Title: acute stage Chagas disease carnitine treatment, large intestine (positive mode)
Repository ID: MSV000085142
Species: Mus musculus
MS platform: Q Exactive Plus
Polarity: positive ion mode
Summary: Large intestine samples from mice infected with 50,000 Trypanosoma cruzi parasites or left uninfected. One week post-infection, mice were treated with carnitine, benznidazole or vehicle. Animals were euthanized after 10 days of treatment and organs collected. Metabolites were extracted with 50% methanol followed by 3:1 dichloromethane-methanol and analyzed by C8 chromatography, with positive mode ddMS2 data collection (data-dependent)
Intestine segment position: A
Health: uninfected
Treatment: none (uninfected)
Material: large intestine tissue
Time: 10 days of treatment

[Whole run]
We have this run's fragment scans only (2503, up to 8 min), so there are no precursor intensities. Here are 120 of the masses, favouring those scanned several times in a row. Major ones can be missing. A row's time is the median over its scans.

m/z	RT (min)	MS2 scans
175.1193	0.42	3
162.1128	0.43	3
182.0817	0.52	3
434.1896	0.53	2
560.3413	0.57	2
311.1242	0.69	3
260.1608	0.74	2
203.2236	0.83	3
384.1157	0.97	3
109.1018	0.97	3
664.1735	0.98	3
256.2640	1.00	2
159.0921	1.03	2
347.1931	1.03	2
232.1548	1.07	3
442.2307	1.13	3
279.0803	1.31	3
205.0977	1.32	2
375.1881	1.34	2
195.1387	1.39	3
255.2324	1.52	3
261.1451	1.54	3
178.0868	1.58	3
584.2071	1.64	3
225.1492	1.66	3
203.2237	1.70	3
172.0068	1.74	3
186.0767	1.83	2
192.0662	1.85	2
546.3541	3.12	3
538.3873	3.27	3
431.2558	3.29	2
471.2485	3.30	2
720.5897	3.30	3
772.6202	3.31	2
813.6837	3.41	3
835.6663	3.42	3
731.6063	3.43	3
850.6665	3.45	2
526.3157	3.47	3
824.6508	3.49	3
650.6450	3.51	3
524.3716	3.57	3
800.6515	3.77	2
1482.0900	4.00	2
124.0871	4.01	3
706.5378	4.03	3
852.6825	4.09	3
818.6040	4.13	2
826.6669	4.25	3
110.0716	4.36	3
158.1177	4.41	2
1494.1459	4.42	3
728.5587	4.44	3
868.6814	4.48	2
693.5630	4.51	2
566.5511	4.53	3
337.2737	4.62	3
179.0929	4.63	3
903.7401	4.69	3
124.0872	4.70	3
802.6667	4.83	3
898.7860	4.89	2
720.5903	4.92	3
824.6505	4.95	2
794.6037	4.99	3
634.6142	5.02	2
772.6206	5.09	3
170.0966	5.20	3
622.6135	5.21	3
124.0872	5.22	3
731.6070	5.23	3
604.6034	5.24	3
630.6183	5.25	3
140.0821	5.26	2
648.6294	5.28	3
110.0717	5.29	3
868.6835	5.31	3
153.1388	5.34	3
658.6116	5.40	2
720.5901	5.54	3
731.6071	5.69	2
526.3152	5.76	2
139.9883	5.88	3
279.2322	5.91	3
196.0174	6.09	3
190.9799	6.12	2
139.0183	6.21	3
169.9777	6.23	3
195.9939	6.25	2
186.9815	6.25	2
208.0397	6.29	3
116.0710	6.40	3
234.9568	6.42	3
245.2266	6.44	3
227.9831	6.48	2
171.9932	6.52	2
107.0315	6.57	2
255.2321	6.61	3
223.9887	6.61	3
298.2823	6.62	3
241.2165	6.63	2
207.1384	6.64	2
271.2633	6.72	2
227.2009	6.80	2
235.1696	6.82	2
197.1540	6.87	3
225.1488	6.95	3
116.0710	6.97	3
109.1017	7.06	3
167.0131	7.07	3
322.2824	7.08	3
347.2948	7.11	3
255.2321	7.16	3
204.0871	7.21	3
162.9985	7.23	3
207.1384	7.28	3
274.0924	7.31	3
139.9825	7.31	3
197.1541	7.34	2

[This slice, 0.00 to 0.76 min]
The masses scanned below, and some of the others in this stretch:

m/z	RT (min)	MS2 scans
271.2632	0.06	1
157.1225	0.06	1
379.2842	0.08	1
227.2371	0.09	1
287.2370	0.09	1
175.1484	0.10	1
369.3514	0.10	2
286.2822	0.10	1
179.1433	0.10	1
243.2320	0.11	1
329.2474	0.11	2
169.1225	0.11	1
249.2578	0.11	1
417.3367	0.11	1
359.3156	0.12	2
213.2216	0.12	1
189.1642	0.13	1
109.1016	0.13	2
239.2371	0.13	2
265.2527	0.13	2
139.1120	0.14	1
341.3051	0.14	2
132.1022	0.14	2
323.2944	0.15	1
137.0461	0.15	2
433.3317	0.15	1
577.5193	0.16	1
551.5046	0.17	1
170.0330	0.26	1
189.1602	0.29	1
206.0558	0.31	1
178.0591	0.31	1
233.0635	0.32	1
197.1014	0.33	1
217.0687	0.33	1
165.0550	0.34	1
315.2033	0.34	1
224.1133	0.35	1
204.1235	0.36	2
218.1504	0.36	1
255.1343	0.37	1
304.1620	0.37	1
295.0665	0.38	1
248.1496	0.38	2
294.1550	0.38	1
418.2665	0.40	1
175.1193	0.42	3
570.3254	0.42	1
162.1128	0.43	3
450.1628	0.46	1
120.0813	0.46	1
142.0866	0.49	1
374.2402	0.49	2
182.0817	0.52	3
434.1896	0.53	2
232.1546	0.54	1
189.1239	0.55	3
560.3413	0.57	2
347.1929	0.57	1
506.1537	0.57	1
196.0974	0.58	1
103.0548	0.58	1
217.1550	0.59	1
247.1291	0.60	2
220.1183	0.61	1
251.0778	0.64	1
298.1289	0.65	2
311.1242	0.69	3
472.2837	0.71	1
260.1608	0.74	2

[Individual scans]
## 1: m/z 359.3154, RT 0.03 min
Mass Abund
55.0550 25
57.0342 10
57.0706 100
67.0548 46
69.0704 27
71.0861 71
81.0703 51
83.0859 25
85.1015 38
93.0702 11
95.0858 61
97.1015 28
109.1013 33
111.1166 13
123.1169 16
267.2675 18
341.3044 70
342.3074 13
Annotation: C21H43O4+; most likely C21H42O4 as [M+H]+. No structure assigned. Confidence 0.98. Class: Glycerolipids.
Peaks: m/z 341.3044 C21H41O3+ (H2O lost); m/z 267.2675 C18H35O+ (C3H8O3 lost); m/z 123.1169 C9H15+; m/z 111.1166 C8H15+; m/z 109.1013 C8H13+; m/z 97.1015 C7H13+; m/z 95.0858 C7H11+; m/z 93.0702 C7H9+; m/z 85.1015 C6H13+; m/z 83.0859 C6H11+; m/z 81.0703 C6H9+; m/z 71.0861 C5H11+; m/z 69.0704 C5H9+; m/z 67.0548 C5H7+; m/z 57.0706 C4H9+; m/z 57.0342 C3H5O+; m/z 55.0550 C4H7+

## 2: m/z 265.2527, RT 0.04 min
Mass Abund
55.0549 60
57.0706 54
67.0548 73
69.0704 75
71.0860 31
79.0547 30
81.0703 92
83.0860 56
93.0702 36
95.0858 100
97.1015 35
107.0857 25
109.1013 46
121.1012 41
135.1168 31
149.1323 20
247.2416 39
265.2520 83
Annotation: The ion is C18H33O+. Confidence 1.00. Class: Fatty Acyls.
Peaks: m/z 265.2520 C18H33O+ (precursor); m/z 247.2416 C18H31+ (H2O lost); m/z 149.1323 C11H17+; m/z 135.1168 C10H15+; m/z 121.1012 C9H13+; m/z 109.1013 C8H13+; m/z 107.0857 C8H11+; m/z 97.1015 C7H13+; m/z 95.0858 C7H11+; m/z 93.0702 C7H9+; m/z 83.0860 C6H11+; m/z 81.0703 C6H9+; m/z 79.0547 C6H7+; m/z 71.0860 C5H11+; m/z 69.0704 C5H9+; m/z 67.0548 C5H7+; m/z 57.0706 C4H9+; m/z 55.0549 C4H7+

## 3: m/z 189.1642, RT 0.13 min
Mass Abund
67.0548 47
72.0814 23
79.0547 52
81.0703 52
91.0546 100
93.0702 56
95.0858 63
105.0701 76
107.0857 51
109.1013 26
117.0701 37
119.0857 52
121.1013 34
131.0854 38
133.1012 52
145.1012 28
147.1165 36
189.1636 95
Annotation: Possibly a dimer of the ion at 95.0858. Mass differences fit C3H6 to 147.1165, C4H8 to 133.1012, C5H8 to 121.1013. Fragments with one fitting formula: 147.1165 C11H15+, 145.1012 C11H13+, 133.1012 C10H13+, 131.0854 C10H11+, 121.1013 C9H13+, 119.0857 C9H11+, 117.0701 C9H9+, 109.1013 C8H13+, 107.0857 C8H11+, 105.0701 C8H9+, 95.0858 C7H11+, 93.0702 C7H9+, 91.0546 C7H7+, 81.0703 C6H9+, 79.0547 C6H7+, 67.0548 C5H7+. Possible markers: 91.0546 (benzyl or tropylium).

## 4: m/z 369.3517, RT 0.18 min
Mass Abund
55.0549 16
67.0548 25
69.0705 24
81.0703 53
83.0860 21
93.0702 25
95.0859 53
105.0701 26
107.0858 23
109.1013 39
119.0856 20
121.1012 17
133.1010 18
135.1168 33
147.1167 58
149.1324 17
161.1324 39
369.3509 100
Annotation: The ion is C27H45+. Confidence 1.00. Class: Steroids and steroid derivatives.
Peaks: m/z 369.3509 C27H45+ (precursor); m/z 161.1324 C12H17+; m/z 149.1324 C11H17+; m/z 147.1167 C11H15+; m/z 135.1168 C10H15+; m/z 133.1010 C10H13+; m/z 121.1012 C9H13+; m/z 119.0856 C9H11+; m/z 109.1013 C8H13+; m/z 107.0858 C8H11+; m/z 105.0701 C8H9+; m/z 95.0859 C7H11+; m/z 93.0702 C7H9+; m/z 83.0860 C6H11+; m/z 81.0703 C6H9+; m/z 69.0705 C5H9+; m/z 67.0548 C5H7+; m/z 55.0549 C4H7+

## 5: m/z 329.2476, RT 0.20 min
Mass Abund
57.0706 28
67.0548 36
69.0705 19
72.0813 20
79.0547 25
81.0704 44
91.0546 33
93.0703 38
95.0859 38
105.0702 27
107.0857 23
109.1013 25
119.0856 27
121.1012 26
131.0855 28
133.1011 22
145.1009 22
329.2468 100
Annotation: The ion is C22H33O2+. Confidence 1.00.
Peaks: m/z 329.2468 C22H33O2+ (precursor); m/z 145.1009 C11H13+; m/z 133.1011 C10H13+; m/z 131.0855 C10H11+; m/z 121.1012 C9H13+; m/z 119.0856 C9H11+; m/z 109.1013 C8H13+; m/z 107.0857 C8H11+; m/z 105.0702 C8H9+; m/z 95.0859 C7H11+; m/z 93.0703 C7H9+; m/z 91.0546 C7H7+; m/z 81.0704 C6H9+; m/z 79.0547 C6H7+; m/z 69.0705 C5H9+; m/z 67.0548 C5H7+; m/z 57.0706 C4H9+

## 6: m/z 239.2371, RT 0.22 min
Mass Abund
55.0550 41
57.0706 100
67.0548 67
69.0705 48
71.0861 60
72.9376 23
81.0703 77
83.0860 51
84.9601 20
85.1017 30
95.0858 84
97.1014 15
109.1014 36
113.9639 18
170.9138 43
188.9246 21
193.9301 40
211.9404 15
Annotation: The ion is C16H31O+. Confidence 1.00. Class: Fatty Acyls.
Peaks: m/z 109.1014 C8H13+; m/z 97.1014 C7H13+; m/z 95.0858 C7H11+; m/z 85.1017 C6H13+; m/z 83.0860 C6H11+; m/z 81.0703 C6H9+; m/z 71.0861 C5H11+; m/z 69.0705 C5H9+; m/z 67.0548 C5H7+; m/z 57.0706 C4H9+; m/z 55.0550 C4H7+

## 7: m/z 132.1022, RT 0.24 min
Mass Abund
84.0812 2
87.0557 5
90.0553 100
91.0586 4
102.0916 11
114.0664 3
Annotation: C6H14NO2+; most likely C6H13NO2 as [M+H]+. No structure assigned. Confidence 0.96. Class: Carboxylic acids and derivatives.
Possible structures for C6H13NO2 [M+H]+ (probability): 2-(propan-2-ylamino)propanoic acid, CC(C)NC(C)C(=O)O 5%; Leucine, CC(C)CC(N)C(=O)O 5%; something else 90%
Peaks: m/z 102.0916 C5H12NO+ (CH2O lost); m/z 90.0553 C3H8NO2+ (C3H6 lost)

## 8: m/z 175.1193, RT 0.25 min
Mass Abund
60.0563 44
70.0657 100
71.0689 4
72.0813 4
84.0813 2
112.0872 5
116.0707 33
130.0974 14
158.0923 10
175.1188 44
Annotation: Neutral formula C6H14N4O2 ([M+H]+); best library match Arginine, SMILES N=C(N)NCCCC(N)C(=O)O.
Peaks: m/z 175.1188 C6H15N4O2+ (precursor); m/z 158.0923 C6H12N3O2+ (NH3 lost); m/z 130.0974 C5H12N3O+ (CH3NO lost); m/z 116.0707 C5H10NO2+ (CH5N3 lost); m/z 112.0872 C5H10N3+ (CH5NO2 lost); m/z 72.0813 C4H10N+; m/z 70.0657 C4H8N+

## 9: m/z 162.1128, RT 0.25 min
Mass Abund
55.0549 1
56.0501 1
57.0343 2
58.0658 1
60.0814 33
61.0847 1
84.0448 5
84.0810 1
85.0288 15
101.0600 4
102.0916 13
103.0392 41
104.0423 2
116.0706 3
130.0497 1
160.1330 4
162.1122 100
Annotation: The ion is C7H16NO3+. Confidence 1.00. Class: Organonitrogen compounds.
Peaks: m/z 162.1122 C7H16NO3+ (precursor); m/z 116.0706 C5H10NO2+ (C2H6O lost); m/z 103.0392 C4H7O3+ (C3H9N lost); m/z 102.0916 C5H12NO+ (C2H4O2 lost); m/z 101.0600 C5H9O2+ (C2H7NO lost); m/z 85.0288 C4H5O2+; m/z 84.0448 C4H6NO+; m/z 60.0814 C3H10N+

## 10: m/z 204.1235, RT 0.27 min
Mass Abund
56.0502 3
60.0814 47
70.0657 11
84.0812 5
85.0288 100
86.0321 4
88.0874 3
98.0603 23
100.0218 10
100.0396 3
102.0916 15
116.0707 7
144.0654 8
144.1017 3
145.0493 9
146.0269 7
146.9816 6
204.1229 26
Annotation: The ion is C9H18NO4+. Confidence 1.00.
Peaks: m/z 204.1229 C9H18NO4+ (precursor); m/z 145.0493 C6H9O4+ (C3H9N lost); m/z 144.0654 C6H10NO3+ (C3H8O lost); m/z 116.0707 C5H10NO2+ (C4H8O2 lost); m/z 102.0916 C5H12NO+; m/z 98.0603 C5H8NO+; m/z 85.0288 C4H5O2+; m/z 84.0812 C5H10N+; m/z 70.0657 C4H8N+; m/z 60.0814 C3H10N+

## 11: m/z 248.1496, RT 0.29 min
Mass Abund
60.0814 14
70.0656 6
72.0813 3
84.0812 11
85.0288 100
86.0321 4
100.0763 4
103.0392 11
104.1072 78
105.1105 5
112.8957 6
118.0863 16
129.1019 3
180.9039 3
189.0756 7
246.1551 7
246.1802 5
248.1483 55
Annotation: CAR 4:0;O, C11H21NO5, [M+H]+; acylcarnitine by its class-specific fragments.
Peaks: m/z 248.1483 C11H22NO5+ (precursor); m/z 189.0756 C8H13O5+ (C3H9N lost); m/z 118.0863 C5H12NO2+; m/z 104.1072 C5H14NO+; m/z 103.0392 C4H7O3+; m/z 85.0288 C4H5O2+; m/z 84.0812 C5H10N+; m/z 70.0656 C4H8N+; m/z 60.0814 C3H10N+

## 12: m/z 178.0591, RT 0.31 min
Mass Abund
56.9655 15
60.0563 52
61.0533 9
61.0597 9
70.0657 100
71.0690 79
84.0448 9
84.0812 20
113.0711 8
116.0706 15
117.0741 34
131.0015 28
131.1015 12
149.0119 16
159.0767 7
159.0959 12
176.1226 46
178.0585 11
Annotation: The ion is C6H9N3NaO2+. Another ion of the same compound would help confirm this. Some main peaks are unassigned, so the spectrum may be mixed.

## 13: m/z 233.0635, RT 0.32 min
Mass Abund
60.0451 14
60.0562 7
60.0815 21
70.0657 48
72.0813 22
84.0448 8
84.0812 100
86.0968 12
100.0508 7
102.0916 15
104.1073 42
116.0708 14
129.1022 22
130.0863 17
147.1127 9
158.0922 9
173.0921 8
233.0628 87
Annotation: Fragments with one fitting formula: 84.0448 C4H6NO+, 70.0657 C4H8N+, 60.0451 C2H6NO+. Possible markers: 70.0657 (proline immonium).

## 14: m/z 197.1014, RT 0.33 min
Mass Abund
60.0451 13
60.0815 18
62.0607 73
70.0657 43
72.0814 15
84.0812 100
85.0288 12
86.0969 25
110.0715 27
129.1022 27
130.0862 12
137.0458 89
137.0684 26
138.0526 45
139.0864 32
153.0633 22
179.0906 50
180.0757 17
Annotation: C6H14N4NaO2+; most likely C6H14N4O2 as [M+Na]+. No structure assigned. Confidence 0.73.
Possible structures for C6H14N4O2 [M+Na]+ (probability): Arginine, NC(N)=NCCCC(N)C(=O)O 33%; something else 67%
Peaks: m/z 180.0757 C6H11N3NaO2+ (NH3 lost); m/z 179.0906 C6H12N4NaO+ (H2O lost); m/z 153.0633 C5H10N2NaO2+ (CH4N2 lost); m/z 138.0526 C5H9NNaO2+ (CH5N3 lost); m/z 137.0684 C5H10N2NaO+ (CH4N2O lost); m/z 129.1022 C6H13N2O+ (HN2NaO lost); m/z 110.0715 C5H8N3+; m/z 86.0969 C5H12N+; m/z 85.0288 C4H5O2+; m/z 84.0812 C5H10N+; m/z 72.0814 C4H10N+; m/z 70.0657 C4H8N+; m/z 62.0607 C2H8NO+; m/z 60.0815 C3H10N+; m/z 60.0451 C2H6NO+

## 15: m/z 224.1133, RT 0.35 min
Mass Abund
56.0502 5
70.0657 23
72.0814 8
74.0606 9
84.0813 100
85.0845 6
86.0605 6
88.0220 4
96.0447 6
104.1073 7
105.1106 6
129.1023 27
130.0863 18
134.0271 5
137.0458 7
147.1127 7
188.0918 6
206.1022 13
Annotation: C8H18NO6+; most likely C8H17NO6 as [M+H]+. No structure assigned. Confidence 0.82.
Peaks: m/z 206.1022 C8H16NO5+ (H2O lost); m/z 188.0918 C8H14NO4+ (2 H2O lost); m/z 130.0863 C6H12NO2+ (C2H6O4 lost); m/z 104.1073 C5H14NO+; m/z 96.0447 C5H6NO+; m/z 86.0605 C4H8NO+; m/z 84.0813 C5H10N+; m/z 74.0606 C3H8NO+; m/z 72.0814 C4H10N+; m/z 70.0657 C4H8N+; m/z 56.0502 C3H6N+

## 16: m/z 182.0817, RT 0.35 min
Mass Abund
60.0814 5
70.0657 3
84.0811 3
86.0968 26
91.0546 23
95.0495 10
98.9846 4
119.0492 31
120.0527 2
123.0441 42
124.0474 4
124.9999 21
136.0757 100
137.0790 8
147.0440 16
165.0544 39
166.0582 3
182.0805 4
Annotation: The ion is C9H12NO3+. Confidence 1.00. Class: Carboxylic acids and derivatives.
Peaks: m/z 182.0805 C9H12NO3+ (precursor); m/z 165.0544 C9H9O3+ (NH3 lost); m/z 147.0440 C9H7O2+ (H2O + NH3 lost); m/z 136.0757 C8H10NO+ (CH2O2 lost); m/z 123.0441 C7H7O2+ (C2H5NO lost); m/z 119.0492 C8H7O+ (CH5NO2 lost); m/z 95.0495 C6H7O+ (C3H5NO2 lost); m/z 91.0546 C7H7+ (C2H5NO3 lost)

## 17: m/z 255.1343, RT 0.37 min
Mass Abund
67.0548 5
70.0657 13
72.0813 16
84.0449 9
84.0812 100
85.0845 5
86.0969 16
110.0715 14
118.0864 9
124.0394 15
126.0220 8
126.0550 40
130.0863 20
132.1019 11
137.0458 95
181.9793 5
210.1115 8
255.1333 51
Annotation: Ion formula probably C12H19N2O4+. Another ion of the same compound would help confirm this. Confidence 0.73.
Peaks: m/z 255.1333 C12H19N2O4+ (precursor); m/z 132.1019 C6H14NO2+; m/z 130.0863 C6H12NO2+; m/z 126.0550 C6H8NO2+; m/z 124.0394 C6H6NO2+; m/z 118.0864 C5H12NO2+; m/z 86.0969 C5H12N+; m/z 84.0812 C5H10N+; m/z 84.0449 C4H6NO+; m/z 72.0813 C4H10N+; m/z 70.0657 C4H8N+; m/z 67.0548 C5H7+

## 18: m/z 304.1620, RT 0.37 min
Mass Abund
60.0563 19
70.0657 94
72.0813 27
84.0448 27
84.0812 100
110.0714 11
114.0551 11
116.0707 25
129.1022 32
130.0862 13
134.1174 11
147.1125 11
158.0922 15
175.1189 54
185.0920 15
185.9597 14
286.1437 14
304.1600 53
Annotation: Mass differences fit C5H7NO3 to 175.1189. Fragments with one fitting formula: 158.0922 C6H12N3O2+, 147.1125 C6H15N2O2+, 134.1174 C6H16NO2+, 116.0707 C5H10NO2+, 114.0551 C5H8NO2+, 110.0714 C5H8N3+, 84.0812 C5H10N+, 84.0448 C4H6NO+, 72.0813 C4H10N+, 70.0657 C4H8N+. Possible markers: 84.0812 (lysine or pipecolate immonium), 84.0448 (glutamate or glutamine fragment), 70.0657 (proline immonium). Tentative formulas, best first: C11H22N5O5+ 0.31.

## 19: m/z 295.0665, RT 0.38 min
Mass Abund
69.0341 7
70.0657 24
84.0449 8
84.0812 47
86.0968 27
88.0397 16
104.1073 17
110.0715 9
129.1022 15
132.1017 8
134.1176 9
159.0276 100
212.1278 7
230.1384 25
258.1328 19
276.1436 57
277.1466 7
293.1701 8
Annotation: Fragments with one fitting formula: 110.0715 C5H8N3+, 88.0397 C3H6NO2+, 86.0968 C5H12N+, 84.0812 C5H10N+, 84.0449 C4H6NO+, 70.0657 C4H8N+, 69.0341 C4H5O+. Possible markers: 86.0968 (leucine or isoleucine immonium), 84.0812 (lysine or pipecolate immonium), 70.0657 (proline immonium).

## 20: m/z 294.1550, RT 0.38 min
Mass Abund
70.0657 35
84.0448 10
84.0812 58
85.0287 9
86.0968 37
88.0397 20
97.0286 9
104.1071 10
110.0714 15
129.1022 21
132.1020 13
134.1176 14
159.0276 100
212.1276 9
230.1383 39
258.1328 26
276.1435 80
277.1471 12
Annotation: C12H24NO7+; most likely C12H23NO7 as [M+H]+. No structure assigned. Confidence 0.96.
Peaks: m/z 276.1435 C12H22NO6+ (H2O lost); m/z 258.1328 C12H20NO5+ (2 H2O lost); m/z 230.1383 C11H20NO4+ (CH2O2 + H2O lost); m/z 212.1276 C11H18NO3+; m/z 134.1176 C6H16NO2+; m/z 132.1020 C6H14NO2+; m/z 104.1071 C5H14NO+; m/z 97.0286 C5H5O2+; m/z 88.0397 C3H6NO2+; m/z 86.0968 C5H12N+; m/z 85.0287 C4H5O2+; m/z 84.0812 C5H10N+; m/z 84.0448 C4H6NO+; m/z 70.0657 C4H8N+

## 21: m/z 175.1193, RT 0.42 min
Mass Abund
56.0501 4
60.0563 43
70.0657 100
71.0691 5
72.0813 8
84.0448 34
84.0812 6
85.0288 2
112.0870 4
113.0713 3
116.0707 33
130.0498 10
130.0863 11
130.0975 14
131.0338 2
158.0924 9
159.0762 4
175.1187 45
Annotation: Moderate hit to Arginine, N=C(N)NCCCC(N)C(=O)O; C6H14N4O2 as [M+H]+. The formula is firmer than the structure. Compound class: Organic acids and derivatives / Carboxylic acids and derivatives.
Peaks: m/z 175.1187 C6H15N4O2+ (precursor); m/z 158.0924 C6H12N3O2+ (NH3 lost); m/z 130.0975 C5H12N3O+ (CH3NO lost); m/z 116.0707 C5H10NO2+ (CH5N3 lost); m/z 112.0870 C5H10N3+ (CH5NO2 lost); m/z 72.0813 C4H10N+; m/z 70.0657 C4H8N+

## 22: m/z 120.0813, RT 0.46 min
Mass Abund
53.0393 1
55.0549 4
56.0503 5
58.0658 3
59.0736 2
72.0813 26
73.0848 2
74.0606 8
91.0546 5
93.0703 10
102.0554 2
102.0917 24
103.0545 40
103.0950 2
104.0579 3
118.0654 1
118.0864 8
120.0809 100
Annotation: The ion is C8H10N+.

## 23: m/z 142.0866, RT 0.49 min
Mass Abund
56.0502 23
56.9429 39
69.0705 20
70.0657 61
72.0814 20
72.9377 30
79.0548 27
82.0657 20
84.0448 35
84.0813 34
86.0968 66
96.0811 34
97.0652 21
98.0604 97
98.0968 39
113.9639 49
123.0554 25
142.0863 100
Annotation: Ion formula probably C7H12NO2+. Confidence 0.84.
Peaks: m/z 142.0863 C7H12NO2+ (precursor); m/z 98.0968 C6H12N+ (CO2 lost); m/z 98.0604 C5H8NO+ (C2H4O lost); m/z 97.0652 C6H9O+ (CH3NO lost); m/z 96.0811 C6H10N+ (CH2O2 lost); m/z 86.0968 C5H12N+ (C2O2 lost); m/z 84.0813 C5H10N+ (C2H2O2 lost); m/z 84.0448 C4H6NO+ (C3H6O lost); m/z 82.0657 C5H8N+ (C2H4O2 lost); m/z 79.0548 C6H7+ (CH5NO2 lost); m/z 72.0814 C4H10N+ (C3H2O2 lost); m/z 70.0657 C4H8N+ (C3H4O2 lost); m/z 69.0705 C5H9+ (C2H3NO2 lost); m/z 56.0502 C3H6N+ (C4H6O2 lost)

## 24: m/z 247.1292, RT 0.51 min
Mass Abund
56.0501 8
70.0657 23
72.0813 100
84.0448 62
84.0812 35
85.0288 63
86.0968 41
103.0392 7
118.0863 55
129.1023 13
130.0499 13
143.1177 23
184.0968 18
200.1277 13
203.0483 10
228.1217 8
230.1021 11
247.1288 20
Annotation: C10H19N2O5+; most likely C10H18N2O5 as [M+H]+. No structure assigned. Confidence 0.92. Class: Carboxylic acids and derivatives.
Possible structures for C10H18N2O5 [M+H]+ (probability): gamma-glutamylvaline, CC(C)C(NC(=O)CCC(N)C(=O)O)C(=O)O 36%; H-glu-val-oh, CC(C)C(NC(=O)C(N)CCC(=O)O)C(=O)O 5%; 2-amino-5-[[(1S)-1-carboxybutyl]amino]-5-oxopentanoic acid, CCCC(NC(=O)CCC(N)C(=O)O)C(=O)O 5%; something else 54%
Peaks: m/z 247.1288 C10H19N2O5+ (precursor); m/z 230.1021 C10H16NO5+ (NH3 lost); m/z 184.0968 C9H14NO3+ (CH5NO2 lost); m/z 143.1177 C7H15N2O+; m/z 130.0499 C5H8NO3+; m/z 129.1023 C6H13N2O+; m/z 118.0863 C5H12NO2+; m/z 103.0392 C4H7O3+; m/z 86.0968 C5H12N+; m/z 85.0288 C4H5O2+; m/z 84.0812 C5H10N+; m/z 84.0448 C4H6NO+; m/z 72.0813 C4H10N+; m/z 70.0657 C4H8N+; m/z 56.0501 C3H6N+

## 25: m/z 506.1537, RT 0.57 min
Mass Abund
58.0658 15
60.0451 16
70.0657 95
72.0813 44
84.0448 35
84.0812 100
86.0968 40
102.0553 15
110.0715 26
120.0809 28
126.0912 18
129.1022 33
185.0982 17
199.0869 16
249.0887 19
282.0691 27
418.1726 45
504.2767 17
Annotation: Fragments with one fitting formula: 120.0809 C8H10N+, 110.0715 C5H8N3+, 102.0553 C4H8NO2+, 86.0968 C5H12N+, 84.0812 C5H10N+, 84.0448 C4H6NO+, 72.0813 C4H10N+, 70.0657 C4H8N+, 60.0451 C2H6NO+, 58.0658 C3H8N+. Possible markers: 120.0809 (phenylalanine immonium), 110.0715 (histidine immonium), 86.0968 (leucine or isoleucine immonium).

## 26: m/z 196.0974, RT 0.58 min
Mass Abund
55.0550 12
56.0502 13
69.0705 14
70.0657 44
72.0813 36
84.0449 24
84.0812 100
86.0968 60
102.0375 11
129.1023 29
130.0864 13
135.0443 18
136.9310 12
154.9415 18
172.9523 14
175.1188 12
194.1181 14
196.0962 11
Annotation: Ion formula probably C10H14NO3+. Possibly formed in the source. Confidence 0.89.
Peaks: m/z 196.0962 C10H14NO3+ (precursor); m/z 135.0443 C8H7O2+ (C2H7NO lost); m/z 130.0864 C6H12NO2+ (C4H2O lost); m/z 84.0812 C5H10N+; m/z 84.0449 C4H6NO+; m/z 72.0813 C4H10N+; m/z 70.0657 C4H8N+; m/z 69.0705 C5H9+; m/z 56.0502 C3H6N+; m/z 55.0550 C4H7+

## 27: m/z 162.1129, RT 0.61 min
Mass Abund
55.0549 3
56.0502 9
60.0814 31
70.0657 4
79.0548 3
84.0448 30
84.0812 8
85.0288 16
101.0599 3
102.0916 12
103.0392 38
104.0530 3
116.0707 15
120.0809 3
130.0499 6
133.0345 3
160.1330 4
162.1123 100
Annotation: The ion is C7H16NO3+. Confidence 1.00.
Peaks: m/z 162.1123 C7H16NO3+ (precursor); m/z 116.0707 C5H10NO2+ (C2H6O lost); m/z 103.0392 C4H7O3+ (C3H9N lost); m/z 102.0916 C5H12NO+ (C2H4O2 lost); m/z 101.0599 C5H9O2+ (C2H7NO lost); m/z 85.0288 C4H5O2+; m/z 84.0812 C5H10N+ (C2H6O3 lost); m/z 84.0448 C4H6NO+; m/z 79.0548 C6H7+; m/z 70.0657 C4H8N+ (C3H8O3 lost); m/z 60.0814 C3H10N+; m/z 56.0502 C3H6N+; m/z 55.0549 C4H7+

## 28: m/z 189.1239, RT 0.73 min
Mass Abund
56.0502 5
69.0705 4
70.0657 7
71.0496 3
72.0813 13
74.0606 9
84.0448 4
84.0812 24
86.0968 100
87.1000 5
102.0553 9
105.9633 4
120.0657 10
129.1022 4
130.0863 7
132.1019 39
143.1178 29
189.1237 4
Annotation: C8H17N2O3+; most likely C8H16N2O3 as [M+H]+. No structure assigned. Confidence 0.96. Class: Carboxylic acids and derivatives.
Peaks: m/z 189.1237 C8H17N2O3+ (precursor); m/z 143.1178 C7H15N2O+ (CH2O2 lost); m/z 132.1019 C6H14NO2+ (C2H3NO lost); m/z 130.0863 C6H12NO2+ (C2H5NO lost); m/z 129.1022 C6H13N2O+ (C2H4O2 lost); m/z 120.0657 C4H10NO3+ (C4H7N lost); m/z 102.0553 C4H8NO2+ (C4H9NO lost); m/z 86.0968 C5H12N+; m/z 84.0812 C5H10N+; m/z 74.0606 C3H8NO+; m/z 72.0813 C4H10N+; m/z 70.0657 C4H8N+; m/z 56.0502 C3H6N+

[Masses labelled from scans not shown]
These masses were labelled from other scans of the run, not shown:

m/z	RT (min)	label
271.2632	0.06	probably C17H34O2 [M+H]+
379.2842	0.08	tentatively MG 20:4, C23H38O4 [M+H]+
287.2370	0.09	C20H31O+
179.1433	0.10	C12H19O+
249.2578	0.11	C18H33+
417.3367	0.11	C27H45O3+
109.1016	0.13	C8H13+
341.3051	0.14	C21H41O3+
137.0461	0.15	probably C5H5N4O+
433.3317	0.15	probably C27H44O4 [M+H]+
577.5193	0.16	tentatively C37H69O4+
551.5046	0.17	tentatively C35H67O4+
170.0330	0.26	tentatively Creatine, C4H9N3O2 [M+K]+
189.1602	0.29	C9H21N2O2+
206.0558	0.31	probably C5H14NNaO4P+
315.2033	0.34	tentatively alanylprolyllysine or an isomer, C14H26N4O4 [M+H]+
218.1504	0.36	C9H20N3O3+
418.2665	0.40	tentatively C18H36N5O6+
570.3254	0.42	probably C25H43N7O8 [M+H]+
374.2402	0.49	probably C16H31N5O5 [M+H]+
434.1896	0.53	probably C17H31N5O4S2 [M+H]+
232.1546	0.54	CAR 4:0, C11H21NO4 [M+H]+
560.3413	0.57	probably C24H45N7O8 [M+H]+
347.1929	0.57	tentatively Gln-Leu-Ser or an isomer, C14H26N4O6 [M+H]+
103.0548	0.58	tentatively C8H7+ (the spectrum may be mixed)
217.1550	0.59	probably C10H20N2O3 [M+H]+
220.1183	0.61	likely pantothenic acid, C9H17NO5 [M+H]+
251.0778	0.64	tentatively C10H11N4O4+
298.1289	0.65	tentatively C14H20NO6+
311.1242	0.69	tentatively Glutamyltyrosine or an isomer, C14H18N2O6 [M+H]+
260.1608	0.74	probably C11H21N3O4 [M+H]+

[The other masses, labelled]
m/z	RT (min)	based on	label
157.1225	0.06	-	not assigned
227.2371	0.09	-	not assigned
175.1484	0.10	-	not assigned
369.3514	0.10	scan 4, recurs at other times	C27H45+ (perhaps background, or a peak's tail)
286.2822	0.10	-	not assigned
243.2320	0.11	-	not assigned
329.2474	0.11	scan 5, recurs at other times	C22H33O2+ (perhaps background, or a peak's tail)
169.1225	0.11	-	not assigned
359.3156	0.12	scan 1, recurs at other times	probably C21H42O4 [M+H]+ (perhaps background, or a peak's tail)
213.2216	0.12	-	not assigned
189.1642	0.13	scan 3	not assigned
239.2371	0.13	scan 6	C16H31O+
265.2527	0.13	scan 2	C18H33O+
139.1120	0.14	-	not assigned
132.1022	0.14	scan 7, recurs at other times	probably C6H13NO2 [M+H]+ (perhaps background, or a peak's tail)
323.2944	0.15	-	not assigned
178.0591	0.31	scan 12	probably C6H9N3NaO2+ (the spectrum may be mixed)
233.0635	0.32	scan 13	not assigned
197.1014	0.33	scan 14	probably C6H14N4O2 [M+Na]+
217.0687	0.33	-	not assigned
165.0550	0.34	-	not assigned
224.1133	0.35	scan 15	probably C8H17NO6 [M+H]+
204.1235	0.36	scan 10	C9H18NO4+
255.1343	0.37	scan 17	tentatively C12H19N2O4+
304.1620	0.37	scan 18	not assigned
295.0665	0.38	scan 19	not assigned
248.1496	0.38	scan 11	CAR 4:0;O, C11H21NO5 [M+H]+
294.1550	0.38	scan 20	probably C12H23NO7 [M+H]+
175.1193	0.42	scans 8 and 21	putatively Arginine, C6H14N4O2 [M+H]+
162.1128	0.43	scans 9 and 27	C7H16NO3+
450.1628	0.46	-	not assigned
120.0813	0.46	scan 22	probably C8H10N+
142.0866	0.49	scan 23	tentatively C7H12NO2+
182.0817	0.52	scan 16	C9H12NO3+
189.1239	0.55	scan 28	probably C8H16N2O3 [M+H]+
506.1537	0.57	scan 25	not assigned
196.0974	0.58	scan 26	tentatively C10H14NO3+
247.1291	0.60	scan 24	probably C10H18N2O5 [M+H]+
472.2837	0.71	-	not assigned